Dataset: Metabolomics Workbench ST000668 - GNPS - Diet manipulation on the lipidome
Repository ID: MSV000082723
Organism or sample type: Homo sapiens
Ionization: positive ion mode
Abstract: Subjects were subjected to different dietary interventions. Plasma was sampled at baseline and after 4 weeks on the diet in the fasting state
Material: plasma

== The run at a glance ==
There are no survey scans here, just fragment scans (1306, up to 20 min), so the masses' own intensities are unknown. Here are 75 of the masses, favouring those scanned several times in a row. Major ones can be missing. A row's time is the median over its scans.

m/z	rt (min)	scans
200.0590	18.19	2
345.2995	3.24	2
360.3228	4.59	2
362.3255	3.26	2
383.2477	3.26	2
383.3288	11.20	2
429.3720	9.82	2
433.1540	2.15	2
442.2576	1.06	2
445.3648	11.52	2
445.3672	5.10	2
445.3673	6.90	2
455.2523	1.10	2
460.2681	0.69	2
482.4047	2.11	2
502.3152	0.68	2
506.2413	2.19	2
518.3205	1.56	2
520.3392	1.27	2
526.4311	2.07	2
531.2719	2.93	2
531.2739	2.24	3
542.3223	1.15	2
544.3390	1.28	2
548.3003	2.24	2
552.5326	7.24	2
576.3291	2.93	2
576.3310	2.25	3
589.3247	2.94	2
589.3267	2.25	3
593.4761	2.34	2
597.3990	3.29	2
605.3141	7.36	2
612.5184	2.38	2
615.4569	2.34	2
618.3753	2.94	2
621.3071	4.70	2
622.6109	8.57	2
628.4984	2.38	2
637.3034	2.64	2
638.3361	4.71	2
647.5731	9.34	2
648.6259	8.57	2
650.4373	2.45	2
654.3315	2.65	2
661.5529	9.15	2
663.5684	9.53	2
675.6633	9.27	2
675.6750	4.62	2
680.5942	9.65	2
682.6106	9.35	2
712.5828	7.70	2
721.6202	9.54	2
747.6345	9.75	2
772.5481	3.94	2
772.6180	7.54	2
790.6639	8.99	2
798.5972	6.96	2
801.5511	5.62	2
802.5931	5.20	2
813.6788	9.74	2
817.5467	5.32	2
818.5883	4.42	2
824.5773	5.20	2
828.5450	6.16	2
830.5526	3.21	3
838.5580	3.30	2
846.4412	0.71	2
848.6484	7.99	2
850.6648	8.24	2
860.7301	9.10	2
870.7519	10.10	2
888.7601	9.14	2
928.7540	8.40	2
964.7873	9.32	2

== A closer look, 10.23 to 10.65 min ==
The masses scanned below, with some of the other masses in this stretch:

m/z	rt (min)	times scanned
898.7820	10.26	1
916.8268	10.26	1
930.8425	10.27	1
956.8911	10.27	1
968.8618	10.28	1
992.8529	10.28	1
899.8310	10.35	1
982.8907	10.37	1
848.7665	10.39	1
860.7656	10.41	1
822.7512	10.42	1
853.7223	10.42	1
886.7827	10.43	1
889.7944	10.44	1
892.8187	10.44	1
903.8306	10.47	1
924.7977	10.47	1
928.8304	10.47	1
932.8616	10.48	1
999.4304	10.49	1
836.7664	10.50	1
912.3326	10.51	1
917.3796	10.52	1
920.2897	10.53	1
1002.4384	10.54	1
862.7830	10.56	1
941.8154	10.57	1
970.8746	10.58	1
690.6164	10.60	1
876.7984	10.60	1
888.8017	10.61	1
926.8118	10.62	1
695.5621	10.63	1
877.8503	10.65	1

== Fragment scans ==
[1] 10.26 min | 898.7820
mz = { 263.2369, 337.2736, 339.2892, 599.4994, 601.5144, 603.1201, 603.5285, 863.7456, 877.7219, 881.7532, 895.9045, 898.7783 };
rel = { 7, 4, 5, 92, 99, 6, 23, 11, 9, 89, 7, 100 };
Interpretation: [M+NH4]+ of TG 54:5, C57H100O6 (rule-based lipid annotation). Sum composition; the individual chains are not resolved.
Peak assignments: 263.2369 C18H31O+; 337.2736 C21H37O3+; 339.2892 C21H39O3+; 599.4994 C39H67O4+; 601.5144 C39H69O4+; 863.7456 C57H99O5+; 881.7532 C57H101O6+; 898.7783 C57H104NO6+ (precursor)

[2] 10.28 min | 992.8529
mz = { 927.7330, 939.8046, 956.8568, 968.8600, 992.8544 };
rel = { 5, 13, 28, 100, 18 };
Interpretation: Best ion formula, uncertain: C64H114NO6+. A better scan would help confirm this.

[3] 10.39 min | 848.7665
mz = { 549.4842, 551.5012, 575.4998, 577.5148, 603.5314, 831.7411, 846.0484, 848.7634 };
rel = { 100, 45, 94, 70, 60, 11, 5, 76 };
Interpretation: Lipid: TG 50:2 (C53H98O6, [M+NH4]+). Sum composition; the individual chains are not resolved.
Peak assignments: 549.4842 C35H65O4+; 551.5012 C35H67O4+; 575.4998 C37H67O4+; 577.5148 C37H69O4+; 603.5314 C39H71O4+; 831.7411 C53H99O6+; 848.7634 C53H102NO6+ (precursor)

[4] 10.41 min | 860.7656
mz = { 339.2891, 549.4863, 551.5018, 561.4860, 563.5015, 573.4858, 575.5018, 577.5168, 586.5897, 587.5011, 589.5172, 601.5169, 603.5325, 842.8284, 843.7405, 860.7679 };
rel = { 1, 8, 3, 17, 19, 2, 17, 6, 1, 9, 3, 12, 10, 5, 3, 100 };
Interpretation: Level 3: TG 51:3 | C54H98O6 | [M+NH4]+.
Peak assignments: 339.2891 C21H39O3+; 549.4863 C35H65O4+; 551.5018 C35H67O4+; 561.4860 C36H65O4+; 563.5015 C36H67O4+; 573.4858 C37H65O4+; 575.5018 C37H67O4+; 577.5168 C37H69O4+; 586.5897 C40H76NO+; 587.5011 C38H67O4+; 589.5172 C38H69O4+; 601.5169 C39H69O4+; 603.5325 C39H71O4+; 843.7405 C54H99O6+; 860.7679 C54H102NO6+ (precursor)

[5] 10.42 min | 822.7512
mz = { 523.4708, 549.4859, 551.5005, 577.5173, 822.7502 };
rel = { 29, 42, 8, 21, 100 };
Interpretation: Level 3: TG 48:1 | C51H96O6 | [M+NH4]+.
Peak assignments: 523.4708 C33H63O4+; 549.4859 C35H65O4+; 551.5005 C35H67O4+; 577.5173 C37H69O4+; 822.7502 C51H100NO6+ (precursor)

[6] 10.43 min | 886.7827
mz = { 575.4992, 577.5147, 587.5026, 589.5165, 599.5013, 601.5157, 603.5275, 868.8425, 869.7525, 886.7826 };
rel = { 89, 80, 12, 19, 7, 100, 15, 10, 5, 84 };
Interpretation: [M+NH4]+ of TG 53:4, C56H100O6 (rule-based lipid annotation). Sum composition; the individual chains are not resolved.
Peak assignments: 575.4992 C37H67O4+; 577.5147 C37H69O4+; 587.5026 C38H67O4+; 589.5165 C38H69O4+; 599.5013 C39H67O4+; 601.5157 C39H69O4+; 869.7525 C56H101O6+; 886.7826 C56H104NO6+ (precursor)

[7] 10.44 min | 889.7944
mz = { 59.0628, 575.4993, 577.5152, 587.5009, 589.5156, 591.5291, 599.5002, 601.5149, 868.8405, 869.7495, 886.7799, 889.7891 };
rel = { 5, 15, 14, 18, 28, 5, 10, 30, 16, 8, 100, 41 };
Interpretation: Composition C55H105N2O6+; not identified further. This ion alone may not settle the call.

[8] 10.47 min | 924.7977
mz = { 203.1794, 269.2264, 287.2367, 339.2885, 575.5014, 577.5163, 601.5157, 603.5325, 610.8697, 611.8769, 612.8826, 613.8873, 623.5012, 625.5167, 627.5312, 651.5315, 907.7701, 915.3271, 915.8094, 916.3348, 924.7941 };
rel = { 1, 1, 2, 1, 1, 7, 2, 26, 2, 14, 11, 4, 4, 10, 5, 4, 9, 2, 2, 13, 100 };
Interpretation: Level 3: TG 56:6 | C59H102O6 | [M+NH4]+. Only the total of carbons and double bonds is known.
Peak assignments: 203.1794 C15H23+; 269.2264 C20H29+; 287.2367 C20H31O+; 339.2885 C21H39O3+; 575.5014 C37H67O4+; 577.5163 C37H69O4+; 601.5157 C39H69O4+; 603.5325 C39H71O4+; 623.5012 C41H67O4+; 625.5167 C41H69O4+; 627.5312 C41H71O4+; 651.5315 C43H71O4+; 907.7701 C59H103O6+; 924.7941 C59H106NO6+ (precursor)

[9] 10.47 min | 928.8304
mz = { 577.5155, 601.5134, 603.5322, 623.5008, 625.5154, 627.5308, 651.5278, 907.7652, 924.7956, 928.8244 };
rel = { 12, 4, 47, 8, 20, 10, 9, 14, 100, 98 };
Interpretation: [M+NH4]+ of TG 56:4, C59H106O6 (rule-based lipid annotation).
Peak assignments: 577.5155 C37H69O4+; 603.5322 C39H71O4+; 627.5308 C41H71O4+; 928.8244 C59H110NO6+ (precursor)

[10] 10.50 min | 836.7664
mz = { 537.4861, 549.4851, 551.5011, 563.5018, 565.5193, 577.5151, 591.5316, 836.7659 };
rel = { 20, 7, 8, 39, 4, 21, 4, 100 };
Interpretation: [M+NH4]+ of TG 49:1, C52H98O6 (rule-based lipid annotation).
Peak assignments: 537.4861 C34H65O4+; 549.4851 C35H65O4+; 551.5011 C35H67O4+; 563.5018 C36H67O4+; 565.5193 C36H69O4+; 577.5151 C37H69O4+; 591.5316 C38H71O4+; 836.7659 C52H102NO6+ (precursor)

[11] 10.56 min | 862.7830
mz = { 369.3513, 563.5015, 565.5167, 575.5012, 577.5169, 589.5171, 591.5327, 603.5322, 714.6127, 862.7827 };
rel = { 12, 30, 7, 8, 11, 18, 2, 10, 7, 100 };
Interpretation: [M+NH4]+ of TG 51:2, C54H100O6 (rule-based lipid annotation).
Peak assignments: 369.3513 C27H45+; 563.5015 C36H67O4+; 565.5167 C36H69O4+; 575.5012 C37H67O4+; 577.5169 C37H69O4+; 589.5171 C38H69O4+; 591.5327 C38H71O4+; 603.5322 C39H71O4+; 862.7827 C54H104NO6+ (precursor)

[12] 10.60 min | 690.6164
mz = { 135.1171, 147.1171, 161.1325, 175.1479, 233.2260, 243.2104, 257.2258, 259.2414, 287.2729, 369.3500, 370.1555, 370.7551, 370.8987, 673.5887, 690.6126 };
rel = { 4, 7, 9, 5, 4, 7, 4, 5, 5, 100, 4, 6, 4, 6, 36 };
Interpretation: Level 3: CE 20:4 | C47H76O2 | [M+NH4]+. Double-bond position and branching are not determined.
Peak assignments: 135.1171 C10H15+; 147.1171 C11H15+; 161.1325 C12H17+; 175.1479 C13H19+; 233.2260 C17H29+; 243.2104 C18H27+; 257.2258 C19H29+; 259.2414 C19H31+; 287.2729 C21H35+; 369.3500 C27H45+; 673.5887 C47H77O2+; 690.6126 C47H80NO2+ (precursor)

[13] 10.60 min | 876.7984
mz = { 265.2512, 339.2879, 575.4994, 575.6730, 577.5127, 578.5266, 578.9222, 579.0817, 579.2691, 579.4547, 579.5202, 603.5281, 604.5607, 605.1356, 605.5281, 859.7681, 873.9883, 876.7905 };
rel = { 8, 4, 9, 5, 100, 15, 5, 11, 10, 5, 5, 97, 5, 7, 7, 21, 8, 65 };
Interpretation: Level 3: TG 52:2 | C55H102O6 | [M+NH4]+.
Peak assignments: 265.2512 C18H33O+; 339.2879 C21H39O3+; 575.4994 C37H67O4+; 859.7681 C55H103O6+; 876.7905 C55H106NO6+ (precursor)

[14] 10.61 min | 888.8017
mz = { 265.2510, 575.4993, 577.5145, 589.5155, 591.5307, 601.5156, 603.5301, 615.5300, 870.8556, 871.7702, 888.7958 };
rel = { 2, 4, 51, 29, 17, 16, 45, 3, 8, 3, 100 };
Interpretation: triacylglycerol; TG 53:3; C56H102O6; [M+NH4]+.
Peak assignments: 265.2510 C18H33O+; 575.4993 C37H67O4+; 577.5145 C37H69O4+; 589.5155 C38H69O4+; 591.5307 C38H71O4+; 601.5156 C39H69O4+; 603.5301 C39H71O4+; 615.5300 C40H71O4+; 871.7702 C56H103O6+; 888.7958 C56H106NO6+ (precursor)

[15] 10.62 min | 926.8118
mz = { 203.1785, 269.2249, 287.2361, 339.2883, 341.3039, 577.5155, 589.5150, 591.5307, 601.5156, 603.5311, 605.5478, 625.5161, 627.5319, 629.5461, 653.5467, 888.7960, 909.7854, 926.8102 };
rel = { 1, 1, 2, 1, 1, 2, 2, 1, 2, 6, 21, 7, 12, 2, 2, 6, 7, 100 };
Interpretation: Composition C59H108NO6+; not identified further. Class: Glycerolipids.
Peak assignments: 203.1785 C15H23+; 269.2249 C20H29+; 287.2361 C20H31O+; 339.2883 C21H39O3+; 341.3039 C21H41O3+; 577.5155 C37H69O4+; 589.5150 C38H69O4+; 591.5307 C38H71O4+; 601.5156 C39H69O4+; 603.5311 C39H71O4+; 605.5478 C39H73O4+; 625.5161 C41H69O4+; 627.5319 C41H71O4+; 629.5461 C41H73O4+; 653.5467 C43H73O4+; 888.7960 C56H106NO6+; 909.7854 C59H105O6+; 926.8102 C59H108NO6+ (precursor)

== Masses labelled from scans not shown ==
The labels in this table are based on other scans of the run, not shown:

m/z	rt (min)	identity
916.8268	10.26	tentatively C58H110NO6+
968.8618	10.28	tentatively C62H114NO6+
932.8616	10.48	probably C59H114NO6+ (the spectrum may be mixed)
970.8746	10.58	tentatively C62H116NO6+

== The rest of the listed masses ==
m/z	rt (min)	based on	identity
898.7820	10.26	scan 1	TG 54:5, C57H100O6 [M+NH4]+
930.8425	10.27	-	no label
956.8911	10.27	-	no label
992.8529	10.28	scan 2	tentatively C64H114NO6+
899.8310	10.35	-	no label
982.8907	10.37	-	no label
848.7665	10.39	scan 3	TG 50:2, C53H98O6 [M+NH4]+
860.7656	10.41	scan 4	TG 51:3, C54H98O6 [M+NH4]+
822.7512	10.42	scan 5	TG 48:1, C51H96O6 [M+NH4]+
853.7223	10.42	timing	probably [M+Na]+ of the molecule that gives 848.7665 (TG 50:2)
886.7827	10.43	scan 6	TG 53:4, C56H100O6 [M+NH4]+
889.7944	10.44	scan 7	probably C55H105N2O6+
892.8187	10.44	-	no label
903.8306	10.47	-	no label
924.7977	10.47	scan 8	TG 56:6, C59H102O6 [M+NH4]+
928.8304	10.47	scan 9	TG 56:4, C59H106O6 [M+NH4]+
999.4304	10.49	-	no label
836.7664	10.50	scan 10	TG 49:1, C52H98O6 [M+NH4]+
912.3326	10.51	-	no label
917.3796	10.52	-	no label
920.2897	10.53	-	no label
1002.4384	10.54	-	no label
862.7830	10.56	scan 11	TG 51:2, C54H100O6 [M+NH4]+
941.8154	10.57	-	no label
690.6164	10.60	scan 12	CE 20:4, C47H76O2 [M+NH4]+
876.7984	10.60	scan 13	TG 52:2, C55H102O6 [M+NH4]+
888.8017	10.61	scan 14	TG 53:3, C56H102O6 [M+NH4]+
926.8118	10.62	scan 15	C59H108NO6+
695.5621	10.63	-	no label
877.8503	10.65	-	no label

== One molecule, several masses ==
- At 10.39 min, 2 masses probably come from one molecule, TG 50:2 (C53H98O6): 848.7665 [M+NH4]+ and 853.7223 [M+Na]+.